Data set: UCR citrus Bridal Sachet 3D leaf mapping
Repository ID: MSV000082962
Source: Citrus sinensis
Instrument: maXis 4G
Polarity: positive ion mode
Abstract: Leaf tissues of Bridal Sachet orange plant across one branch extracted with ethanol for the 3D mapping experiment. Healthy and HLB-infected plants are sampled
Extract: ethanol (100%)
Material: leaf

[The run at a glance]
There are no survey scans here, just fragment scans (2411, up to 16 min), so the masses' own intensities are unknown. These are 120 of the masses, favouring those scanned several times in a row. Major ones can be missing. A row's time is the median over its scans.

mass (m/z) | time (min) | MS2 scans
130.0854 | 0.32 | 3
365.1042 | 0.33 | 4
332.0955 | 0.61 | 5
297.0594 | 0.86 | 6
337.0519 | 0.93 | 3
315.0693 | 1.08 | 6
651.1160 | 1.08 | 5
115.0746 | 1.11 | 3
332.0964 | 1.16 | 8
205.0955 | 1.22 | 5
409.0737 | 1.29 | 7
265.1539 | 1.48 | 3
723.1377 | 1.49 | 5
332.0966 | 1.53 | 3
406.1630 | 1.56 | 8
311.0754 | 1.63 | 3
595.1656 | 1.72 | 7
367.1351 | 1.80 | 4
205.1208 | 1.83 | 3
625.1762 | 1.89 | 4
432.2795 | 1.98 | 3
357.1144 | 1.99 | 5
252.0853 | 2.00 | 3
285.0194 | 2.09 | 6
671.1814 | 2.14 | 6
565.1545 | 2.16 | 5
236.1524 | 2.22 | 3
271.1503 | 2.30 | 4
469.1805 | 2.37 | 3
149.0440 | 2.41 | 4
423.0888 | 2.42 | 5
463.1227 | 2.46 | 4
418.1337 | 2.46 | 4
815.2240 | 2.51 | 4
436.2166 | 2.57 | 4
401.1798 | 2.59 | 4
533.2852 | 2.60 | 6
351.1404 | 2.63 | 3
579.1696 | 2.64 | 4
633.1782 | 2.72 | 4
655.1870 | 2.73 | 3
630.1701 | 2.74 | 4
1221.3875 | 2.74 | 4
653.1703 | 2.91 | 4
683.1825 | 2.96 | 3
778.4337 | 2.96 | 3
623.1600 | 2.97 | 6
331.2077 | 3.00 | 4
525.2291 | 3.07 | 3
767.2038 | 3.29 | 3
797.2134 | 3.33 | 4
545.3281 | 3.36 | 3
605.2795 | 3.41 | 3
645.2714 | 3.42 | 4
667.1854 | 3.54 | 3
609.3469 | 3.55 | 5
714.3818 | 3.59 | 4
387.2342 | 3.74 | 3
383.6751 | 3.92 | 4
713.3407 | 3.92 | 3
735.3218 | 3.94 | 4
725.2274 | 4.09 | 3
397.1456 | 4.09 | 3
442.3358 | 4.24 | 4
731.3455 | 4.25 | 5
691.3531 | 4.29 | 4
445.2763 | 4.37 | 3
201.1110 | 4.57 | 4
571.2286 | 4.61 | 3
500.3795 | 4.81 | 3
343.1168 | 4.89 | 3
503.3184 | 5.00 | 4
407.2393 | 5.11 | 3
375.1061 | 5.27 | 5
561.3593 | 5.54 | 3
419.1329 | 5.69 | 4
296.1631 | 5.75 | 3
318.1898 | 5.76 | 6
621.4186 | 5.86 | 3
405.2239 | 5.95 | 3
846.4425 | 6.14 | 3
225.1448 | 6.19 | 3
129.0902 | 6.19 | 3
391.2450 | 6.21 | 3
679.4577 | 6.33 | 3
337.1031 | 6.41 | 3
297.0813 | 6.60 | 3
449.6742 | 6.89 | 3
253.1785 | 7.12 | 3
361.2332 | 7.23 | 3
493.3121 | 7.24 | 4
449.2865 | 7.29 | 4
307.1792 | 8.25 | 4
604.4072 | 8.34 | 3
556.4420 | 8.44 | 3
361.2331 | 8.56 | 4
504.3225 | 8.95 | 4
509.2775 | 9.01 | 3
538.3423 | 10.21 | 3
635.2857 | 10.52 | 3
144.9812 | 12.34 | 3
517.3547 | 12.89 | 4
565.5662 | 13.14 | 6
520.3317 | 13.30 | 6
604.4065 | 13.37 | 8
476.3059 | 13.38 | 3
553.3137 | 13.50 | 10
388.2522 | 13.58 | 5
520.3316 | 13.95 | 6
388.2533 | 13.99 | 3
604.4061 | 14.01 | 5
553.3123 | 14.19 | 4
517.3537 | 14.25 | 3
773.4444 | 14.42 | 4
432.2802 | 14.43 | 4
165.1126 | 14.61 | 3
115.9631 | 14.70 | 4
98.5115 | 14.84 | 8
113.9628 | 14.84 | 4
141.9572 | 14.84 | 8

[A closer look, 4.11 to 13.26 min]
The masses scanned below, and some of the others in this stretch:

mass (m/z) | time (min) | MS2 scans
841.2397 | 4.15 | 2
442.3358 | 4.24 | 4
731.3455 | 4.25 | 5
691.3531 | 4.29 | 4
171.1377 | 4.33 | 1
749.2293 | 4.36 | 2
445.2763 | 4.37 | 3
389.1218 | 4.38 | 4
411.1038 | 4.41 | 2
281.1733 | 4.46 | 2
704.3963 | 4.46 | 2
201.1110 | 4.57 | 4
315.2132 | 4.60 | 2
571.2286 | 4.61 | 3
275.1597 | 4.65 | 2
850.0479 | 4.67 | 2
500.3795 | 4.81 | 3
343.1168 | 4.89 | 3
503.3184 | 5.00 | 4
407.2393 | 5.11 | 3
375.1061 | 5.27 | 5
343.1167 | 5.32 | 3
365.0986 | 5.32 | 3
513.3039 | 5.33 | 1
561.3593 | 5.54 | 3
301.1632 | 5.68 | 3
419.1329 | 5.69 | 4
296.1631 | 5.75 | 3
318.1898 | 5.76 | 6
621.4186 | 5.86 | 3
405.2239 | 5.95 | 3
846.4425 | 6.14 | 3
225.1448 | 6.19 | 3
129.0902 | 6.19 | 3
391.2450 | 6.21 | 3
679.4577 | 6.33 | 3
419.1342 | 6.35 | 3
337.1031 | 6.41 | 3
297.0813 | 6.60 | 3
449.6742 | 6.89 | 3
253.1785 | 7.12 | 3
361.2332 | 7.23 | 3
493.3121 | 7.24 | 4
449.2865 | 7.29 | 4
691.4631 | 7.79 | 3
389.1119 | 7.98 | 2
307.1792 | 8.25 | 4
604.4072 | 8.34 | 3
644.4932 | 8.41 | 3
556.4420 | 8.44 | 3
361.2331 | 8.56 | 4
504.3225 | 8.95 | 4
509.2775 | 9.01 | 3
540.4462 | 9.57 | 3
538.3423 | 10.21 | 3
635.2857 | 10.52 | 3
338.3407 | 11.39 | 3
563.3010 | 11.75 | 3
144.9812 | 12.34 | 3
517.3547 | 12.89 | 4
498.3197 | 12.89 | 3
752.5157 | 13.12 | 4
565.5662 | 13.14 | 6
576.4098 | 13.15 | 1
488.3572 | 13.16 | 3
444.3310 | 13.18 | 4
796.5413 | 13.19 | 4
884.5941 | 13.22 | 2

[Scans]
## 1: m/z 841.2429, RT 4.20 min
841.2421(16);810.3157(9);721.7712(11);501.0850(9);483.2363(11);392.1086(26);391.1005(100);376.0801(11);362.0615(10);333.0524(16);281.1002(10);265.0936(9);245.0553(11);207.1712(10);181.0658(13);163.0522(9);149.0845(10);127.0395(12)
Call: Tentative composition C37H45O22+. This scan alone may not settle the call.
Peaks: 841.2421 precursor; 501.0850 C20H21O15+; 483.2363 C28H35O7+; 392.1086 C19H20O9+•; 391.1005 C19H19O9+; 281.1002 C14H17O6+; 163.0522 C13H7+; 127.0395 C6H7O3+

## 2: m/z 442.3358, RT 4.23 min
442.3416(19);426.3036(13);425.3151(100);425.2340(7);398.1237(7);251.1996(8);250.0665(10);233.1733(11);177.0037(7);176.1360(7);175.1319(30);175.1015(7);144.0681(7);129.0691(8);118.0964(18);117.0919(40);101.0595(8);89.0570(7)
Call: Tentative composition C21H48NO8+. This ion alone may not settle the call.

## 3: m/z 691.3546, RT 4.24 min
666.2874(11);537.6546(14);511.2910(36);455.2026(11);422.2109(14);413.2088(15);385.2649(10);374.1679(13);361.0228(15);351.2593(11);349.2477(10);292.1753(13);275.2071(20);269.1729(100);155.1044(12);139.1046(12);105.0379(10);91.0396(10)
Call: Mass differences fit C6H12O6 to 511.2910.

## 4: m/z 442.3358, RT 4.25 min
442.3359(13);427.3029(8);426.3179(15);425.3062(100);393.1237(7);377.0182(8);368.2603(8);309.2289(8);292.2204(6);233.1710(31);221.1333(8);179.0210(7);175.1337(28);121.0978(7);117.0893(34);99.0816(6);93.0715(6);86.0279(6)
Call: Tentative composition C21H48NO8+. This ion alone may not settle the call.
Peaks: 442.3359 precursor; 425.3062 C21H45O8+ (loss of NH3); 368.2603 C17H38NO7+ (loss of C4H10O); 175.1337 C12H17N+•; 117.0893 C6H13O2+

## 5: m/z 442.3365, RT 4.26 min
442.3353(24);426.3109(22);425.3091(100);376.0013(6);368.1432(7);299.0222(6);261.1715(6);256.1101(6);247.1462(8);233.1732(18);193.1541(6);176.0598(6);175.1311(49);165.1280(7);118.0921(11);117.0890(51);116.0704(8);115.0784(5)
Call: Tentative composition C21H48NO8+. This ion alone may not settle the call.
Peaks: 442.3353 precursor; 425.3091 C21H45O8+ (loss of NH3); 233.1732 C12H25O4+; 175.1311 C9H19O3+

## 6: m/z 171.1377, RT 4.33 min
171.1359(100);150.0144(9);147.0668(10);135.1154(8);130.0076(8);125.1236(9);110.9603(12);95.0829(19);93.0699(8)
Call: Ion C10H19O2+, likely [M+H]+ of C10H18O2; structure open.

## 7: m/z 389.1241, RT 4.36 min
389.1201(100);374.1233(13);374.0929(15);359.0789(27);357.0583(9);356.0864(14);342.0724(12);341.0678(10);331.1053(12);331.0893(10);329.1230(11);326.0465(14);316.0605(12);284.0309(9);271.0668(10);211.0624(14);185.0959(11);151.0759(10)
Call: Composition C20H21O8+; not identified further. This scan alone may not settle the call.

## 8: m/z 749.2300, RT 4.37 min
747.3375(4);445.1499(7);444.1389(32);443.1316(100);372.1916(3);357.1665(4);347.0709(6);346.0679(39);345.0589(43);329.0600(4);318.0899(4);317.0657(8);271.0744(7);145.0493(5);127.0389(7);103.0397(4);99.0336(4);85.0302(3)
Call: Tentative composition C35H41O18+.
Peaks: 444.1389 C23H24O9+•; 443.1316 C23H23O9+; 346.0679 C17H14O8+•; 345.0589 C17H13O8+; 317.0657 C16H13O7+; 271.0744 C19H11O2+; 145.0493 C6H9O4+; 127.0389 C6H7O3+

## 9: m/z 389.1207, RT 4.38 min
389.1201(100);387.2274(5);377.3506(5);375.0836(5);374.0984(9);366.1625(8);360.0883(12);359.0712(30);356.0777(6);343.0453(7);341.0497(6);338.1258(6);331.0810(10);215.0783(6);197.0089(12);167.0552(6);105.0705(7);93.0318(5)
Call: Composition C20H21O8+; not identified further. This scan alone may not settle the call.

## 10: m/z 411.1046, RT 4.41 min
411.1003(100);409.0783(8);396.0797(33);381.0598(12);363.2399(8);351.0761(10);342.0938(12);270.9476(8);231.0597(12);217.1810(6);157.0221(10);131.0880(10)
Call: Tentative composition C20H20NaO8+. This scan alone may not settle the call.

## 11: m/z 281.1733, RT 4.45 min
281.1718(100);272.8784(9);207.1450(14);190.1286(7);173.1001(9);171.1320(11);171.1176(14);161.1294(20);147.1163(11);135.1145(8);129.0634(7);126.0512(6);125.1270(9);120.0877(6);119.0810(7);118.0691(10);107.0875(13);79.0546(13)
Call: Ion C16H25O4+, likely [M+H]+ of C16H24O4; structure open.

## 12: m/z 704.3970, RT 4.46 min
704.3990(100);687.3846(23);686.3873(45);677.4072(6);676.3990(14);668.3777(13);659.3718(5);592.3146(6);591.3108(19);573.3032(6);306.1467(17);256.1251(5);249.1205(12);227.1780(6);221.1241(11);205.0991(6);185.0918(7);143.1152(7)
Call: Ion C34H54N7O9+, likely [M+H]+ of C34H53N7O9; structure open. Class: Carboxylic acids and derivatives. This scan alone may not settle the call.
Peaks: 704.3990 precursor; 686.3873 C34H52N7O8+ (loss of H2O); 676.3990 C33H54N7O8+ (loss of CO); 668.3777 C34H50N7O7+ (loss of 2 H2O); 659.3718 C33H51N6O8+ (loss of CH3NO); 227.1780 C17H23+; 221.1241 C7H17N4O4+; 205.0991 C16H13+; 185.0918 C8H13N2O3+

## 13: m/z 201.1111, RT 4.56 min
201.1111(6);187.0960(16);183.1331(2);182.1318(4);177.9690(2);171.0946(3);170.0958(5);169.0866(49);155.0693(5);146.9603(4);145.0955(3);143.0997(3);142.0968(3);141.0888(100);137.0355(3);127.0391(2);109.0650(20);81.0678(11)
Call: Composition C10H17O4+; not identified further. This scan alone may not settle the call. Much of the strong signal is not assigned to this ion.

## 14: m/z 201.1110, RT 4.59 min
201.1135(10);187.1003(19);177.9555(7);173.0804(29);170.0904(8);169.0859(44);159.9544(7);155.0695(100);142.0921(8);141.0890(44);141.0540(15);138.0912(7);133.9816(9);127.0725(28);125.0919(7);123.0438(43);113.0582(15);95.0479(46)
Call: Ion C10H17O4+, likely [M+H]+ of C10H16O4; structure open.
Peaks: 173.0804 C8H13O4+ (loss of C2H4); 169.0859 C9H13O3+ (loss of CH4O); 155.0695 C8H11O3+ (loss of C2H6O); 141.0890 C8H13O2+ (loss of C2H4O2); 141.0540 C7H9O3+ (loss of C3H8O); 123.0438 C7H7O2+; 113.0582 C6H9O2+ (loss of C4H8O2); 95.0479 C6H7O+ (loss of C4H10O3)

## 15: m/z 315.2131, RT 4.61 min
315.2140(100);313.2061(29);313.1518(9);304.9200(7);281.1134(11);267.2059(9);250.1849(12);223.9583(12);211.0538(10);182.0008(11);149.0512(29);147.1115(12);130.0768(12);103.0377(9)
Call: Tentative composition C15H32NaO5+. This ion alone may not settle the call.

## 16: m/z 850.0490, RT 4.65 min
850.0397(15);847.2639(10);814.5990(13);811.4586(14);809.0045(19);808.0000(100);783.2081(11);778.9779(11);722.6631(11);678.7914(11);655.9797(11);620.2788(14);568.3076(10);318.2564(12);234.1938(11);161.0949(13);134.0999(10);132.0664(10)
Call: Mass differences fit C3H6 to 808.0000.

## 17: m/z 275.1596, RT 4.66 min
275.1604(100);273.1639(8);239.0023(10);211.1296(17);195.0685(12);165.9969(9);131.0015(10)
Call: Tentative composition C15H24NaO3+. This ion alone may not settle the call.

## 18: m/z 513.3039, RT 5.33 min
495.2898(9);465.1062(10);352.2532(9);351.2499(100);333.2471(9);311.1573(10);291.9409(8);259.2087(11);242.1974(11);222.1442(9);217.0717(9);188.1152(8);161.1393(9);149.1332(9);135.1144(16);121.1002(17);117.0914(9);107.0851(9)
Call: Tentative composition C27H45O9+.
Peaks: 495.2898 C27H43O8+ (loss of H2O); 351.2499 C21H35O4+ (loss of C6H10O5); 121.1002 C9H13+; 117.0914 C6H13O2+; 107.0851 C8H11+

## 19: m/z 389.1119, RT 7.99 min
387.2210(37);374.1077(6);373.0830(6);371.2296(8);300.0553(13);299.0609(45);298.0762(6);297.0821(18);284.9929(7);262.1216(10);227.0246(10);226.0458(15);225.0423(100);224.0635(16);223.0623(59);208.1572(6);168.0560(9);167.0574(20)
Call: Reads as siloxane background ion.

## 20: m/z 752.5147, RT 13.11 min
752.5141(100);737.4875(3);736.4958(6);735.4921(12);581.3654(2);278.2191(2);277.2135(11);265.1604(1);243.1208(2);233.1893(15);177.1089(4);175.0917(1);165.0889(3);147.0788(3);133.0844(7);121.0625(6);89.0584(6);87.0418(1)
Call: [M+NH4]+ of C38H70O13; a weak lead is CC(C)(C)CC(C)(C)c1ccc(OCCOCCOCCOCCOCCOCCOCCOCCOCCOCCOCCOCCO)cc1 or something close to it.
Peaks: 752.5141 precursor; 277.2135 C18H29O2+; 243.1208 C12H19O5+; 233.1893 C16H25O+; 165.0889 C10H13O2+; 147.0788 C10H11O+; 133.0844 C6H13O3+; 89.0584 C4H9O2+
Ranked candidates for C38H70O13 [M+NH4]+: CC(C)(C)CC(C)(C)c1ccc(OCCOCCOCCOCCOCCOCCOCCOCCOCCOCCOCCOCCO)cc1, p=0.47; CCCCCCCCc1ccc(OCCOCCOCCOCCOCCOCCOCCOCCOCCOCCOCCOCCO)cc1, p=0.12; none of these, p=0.41

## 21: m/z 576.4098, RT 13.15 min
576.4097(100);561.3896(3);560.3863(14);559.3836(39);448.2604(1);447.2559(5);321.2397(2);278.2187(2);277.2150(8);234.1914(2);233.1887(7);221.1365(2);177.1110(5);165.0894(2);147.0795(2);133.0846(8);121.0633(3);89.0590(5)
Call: [M+NH4]+ of C30H54O9, probably Anapoe-X-114, CC(C)(C)CC(C)(C)c1ccc(OCCOCCOCCOCCOCCOCCOCCOCCO)cc1. Class: Benzene and substituted derivatives.
Peaks: 576.4097 precursor; 559.3836 C30H55O9+ (loss of NH3); 447.2559 C22H39O9+ from *c1ccc(OCCOCCOCCOCCOCCOCCOCCOCCO)cc1; 277.2150 C18H29O2+ from *CCOCCOc1ccc(C(C)(C)CC(C)(C)C)cc1; 233.1887 C16H25O+ from *CCOc1ccc(C(C)(C)CC(C)(C)C)cc1; 221.1365 C10H21O5+ from *CCOCCOCCOCCOCCO; 177.1110 C8H17O4+ from *CCOCCOCCOCCO; 165.0894 C10H13O2+; 147.0795 C10H11O+; 133.0846 C6H13O3+ from *CCOCCOCCO; 121.0633 C8H9O+; 89.0590 C4H9O2+ from *CCOCCO
Ranked candidates for C30H54O9 [M+NH4]+: Anapoe-X-114, CC(C)(C)CC(C)(C)c1ccc(OCCOCCOCCOCCOCCOCCOCCOCCO)cc1, p=0.75; CCCCCCCCc1ccc(OCCOCCOCCOCCOCCOCCOCCOCCO)cc1, p=0.04; none of these, p=0.21

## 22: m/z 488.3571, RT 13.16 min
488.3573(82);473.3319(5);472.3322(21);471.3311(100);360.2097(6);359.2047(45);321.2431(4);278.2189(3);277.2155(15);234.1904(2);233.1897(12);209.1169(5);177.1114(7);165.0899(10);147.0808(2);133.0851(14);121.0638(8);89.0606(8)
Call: [M+NH4]+ of C26H46O7, probably CC(C)(C)CC(C)(C)c1ccc(OCCOCCOCCOCCOCCOCCO)cc1. Class: Benzene and substituted derivatives.
Peaks: 488.3573 precursor; 471.3311 C26H47O7+ (loss of NH3); 359.2047 C18H31O7+ from *c1ccc(OCCOCCOCCOCCOCCOCCO)cc1; 233.1897 C16H25O+ from *CCOc1ccc(C(C)(C)CC(C)(C)C)cc1; 209.1169 C12H17O3+; 165.0899 C10H13O2+; 121.0638 C8H9O+
Ranked candidates for C26H46O7 [M+NH4]+: CC(C)(C)CC(C)(C)c1ccc(OCCOCCOCCOCCOCCOCCO)cc1, p=0.77; none of these, p=0.23

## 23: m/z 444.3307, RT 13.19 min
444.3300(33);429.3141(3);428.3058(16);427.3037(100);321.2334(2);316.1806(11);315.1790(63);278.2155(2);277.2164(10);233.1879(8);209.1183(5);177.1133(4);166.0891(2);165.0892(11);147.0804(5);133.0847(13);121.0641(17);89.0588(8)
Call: [M+NH4]+ of C24H42O6, probably CC(C)(C)CC(C)(C)c1ccc(OCCOCCOCCOCCOCCO)cc1. Class: Benzene and substituted derivatives.
Peaks: 444.3300 precursor; 427.3037 C24H43O6+ (loss of NH3); 315.1790 C16H27O6+ from *c1ccc(OCCOCCOCCOCCOCCO)cc1; 233.1879 C16H25O+ from *CCOc1ccc(C(C)(C)CC(C)(C)C)cc1; 165.0892 C10H13O2+; 147.0804 C10H11O+; 121.0641 C8H9O+
Ranked candidates for C24H42O6 [M+NH4]+: CC(C)(C)CC(C)(C)c1ccc(OCCOCCOCCOCCOCCO)cc1, p=0.75; CCCCCC(C)(C)c1ccc(OCCOCCOCCOCCOCCO)cc1, p=0.05; none of these, p=0.20

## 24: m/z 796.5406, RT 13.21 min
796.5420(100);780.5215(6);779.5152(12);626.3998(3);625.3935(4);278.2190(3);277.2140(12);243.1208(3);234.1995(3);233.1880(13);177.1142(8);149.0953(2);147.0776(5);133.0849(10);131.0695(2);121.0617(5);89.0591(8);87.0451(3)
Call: Tentative composition C40H78NO14+.
Peaks: 796.5420 precursor; 779.5152 C40H75O14+ (loss of NH3); 277.2140 C18H29O2+; 243.1208 C12H19O5+; 233.1880 C16H25O+; 177.1142 C11H15NO+•; 149.0953 C10H13O+; 133.0849 C6H13O3+; 131.0695 C6H11O3+; 89.0591 C4H9O2+

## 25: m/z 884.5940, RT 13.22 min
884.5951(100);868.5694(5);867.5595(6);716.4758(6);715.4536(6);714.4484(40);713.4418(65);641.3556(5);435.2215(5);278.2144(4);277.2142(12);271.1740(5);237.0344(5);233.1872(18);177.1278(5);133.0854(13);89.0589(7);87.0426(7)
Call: By mass alone: 89.0589 C4H9O2+, 87.0426 C4H7O2+.

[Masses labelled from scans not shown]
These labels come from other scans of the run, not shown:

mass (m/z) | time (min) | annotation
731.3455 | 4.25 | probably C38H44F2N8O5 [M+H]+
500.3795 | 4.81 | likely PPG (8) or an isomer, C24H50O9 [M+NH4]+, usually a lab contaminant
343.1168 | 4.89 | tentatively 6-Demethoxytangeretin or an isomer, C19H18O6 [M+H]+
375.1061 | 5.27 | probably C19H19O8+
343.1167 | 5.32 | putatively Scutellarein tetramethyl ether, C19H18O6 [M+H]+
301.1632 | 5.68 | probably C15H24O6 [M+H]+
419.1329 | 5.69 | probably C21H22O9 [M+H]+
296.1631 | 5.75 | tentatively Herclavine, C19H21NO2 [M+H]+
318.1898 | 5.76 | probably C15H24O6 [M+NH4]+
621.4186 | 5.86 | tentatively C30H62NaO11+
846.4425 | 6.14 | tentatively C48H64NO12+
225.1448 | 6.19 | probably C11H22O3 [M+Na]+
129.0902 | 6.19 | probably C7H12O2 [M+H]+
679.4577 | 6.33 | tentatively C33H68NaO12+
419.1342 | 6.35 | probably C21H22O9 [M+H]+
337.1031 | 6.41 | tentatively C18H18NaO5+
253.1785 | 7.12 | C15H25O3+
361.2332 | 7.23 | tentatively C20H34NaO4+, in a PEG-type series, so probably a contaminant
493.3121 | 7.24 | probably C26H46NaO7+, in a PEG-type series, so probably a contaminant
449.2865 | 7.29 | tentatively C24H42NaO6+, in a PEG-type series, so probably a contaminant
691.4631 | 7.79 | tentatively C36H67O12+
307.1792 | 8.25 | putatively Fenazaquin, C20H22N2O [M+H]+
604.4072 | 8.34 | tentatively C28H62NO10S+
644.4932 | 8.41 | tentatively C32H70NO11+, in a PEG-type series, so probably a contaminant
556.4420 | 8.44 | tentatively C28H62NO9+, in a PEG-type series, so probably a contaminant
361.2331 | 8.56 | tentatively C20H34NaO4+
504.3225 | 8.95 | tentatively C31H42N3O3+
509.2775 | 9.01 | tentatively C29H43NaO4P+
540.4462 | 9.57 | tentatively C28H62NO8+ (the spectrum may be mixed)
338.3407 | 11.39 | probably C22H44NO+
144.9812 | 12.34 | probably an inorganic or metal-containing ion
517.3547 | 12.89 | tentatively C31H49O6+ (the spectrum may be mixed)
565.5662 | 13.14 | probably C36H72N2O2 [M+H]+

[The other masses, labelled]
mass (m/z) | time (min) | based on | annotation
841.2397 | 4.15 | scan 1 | tentatively C37H45O22+
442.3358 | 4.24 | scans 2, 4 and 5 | tentatively C21H48NO8+
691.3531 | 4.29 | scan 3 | unknown
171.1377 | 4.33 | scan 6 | probably C10H18O2 [M+H]+
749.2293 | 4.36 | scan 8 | tentatively C35H41O18+
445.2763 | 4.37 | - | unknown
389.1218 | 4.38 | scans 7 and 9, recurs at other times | probably C20H21O8+ (perhaps background, or a peak's tail)
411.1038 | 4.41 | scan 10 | tentatively C20H20NaO8+
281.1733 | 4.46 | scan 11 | probably C16H24O4 [M+H]+
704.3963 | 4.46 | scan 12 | probably C34H53N7O9 [M+H]+
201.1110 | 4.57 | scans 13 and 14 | probably C10H16O4 [M+H]+
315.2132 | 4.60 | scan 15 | tentatively C15H32NaO5+
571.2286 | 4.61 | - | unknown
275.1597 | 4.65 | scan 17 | tentatively C15H24NaO3+
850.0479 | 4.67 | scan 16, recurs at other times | unknown (perhaps background, or a peak's tail)
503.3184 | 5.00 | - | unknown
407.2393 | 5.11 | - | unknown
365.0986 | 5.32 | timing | probably [M+Na]+ of the molecule that gives 343.1167 (putatively Scutellarein tetramethyl ether)
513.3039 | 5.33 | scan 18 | tentatively C27H45O9+
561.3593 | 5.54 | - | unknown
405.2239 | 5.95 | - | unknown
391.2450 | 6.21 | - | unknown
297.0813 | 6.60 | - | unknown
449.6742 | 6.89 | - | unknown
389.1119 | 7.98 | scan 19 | probably a siloxane background ion
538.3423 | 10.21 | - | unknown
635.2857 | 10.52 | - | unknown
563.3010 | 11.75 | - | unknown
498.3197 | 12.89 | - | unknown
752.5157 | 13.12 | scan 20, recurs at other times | tentatively CC(C)(C)CC(C)(C)c1ccc(OCCOCCOCCOCCOCCOCCOCCOCCOCCOCCOCCOCCO)cc1 or an isomer, C38H70O13 [M+NH4]+, usually a lab contaminant (perhaps background, or a peak's tail)
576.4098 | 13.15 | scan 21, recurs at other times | likely Anapoe-X-114, C30H54O9 [M+NH4]+, usually a lab contaminant (perhaps background, or a peak's tail)
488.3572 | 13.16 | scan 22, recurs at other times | likely CC(C)(C)CC(C)(C)c1ccc(OCCOCCOCCOCCOCCOCCO)cc1, C26H46O7 [M+NH4]+, usually a lab contaminant (perhaps background, or a peak's tail)
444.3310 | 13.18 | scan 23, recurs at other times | likely CC(C)(C)CC(C)(C)c1ccc(OCCOCCOCCOCCOCCO)cc1, C24H42O6 [M+NH4]+, usually a lab contaminant (perhaps background, or a peak's tail)
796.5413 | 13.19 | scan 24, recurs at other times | tentatively C40H78NO14+ (perhaps background, or a peak's tail)
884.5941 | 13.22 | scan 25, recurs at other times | unknown (perhaps background, or a peak's tail)

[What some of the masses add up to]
- At 5.32 min, 2 masses probably come from one molecule, putatively Scutellarein tetramethyl ether (C19H18O6): 343.1167 [M+H]+ and 365.0986 [M+Na]+.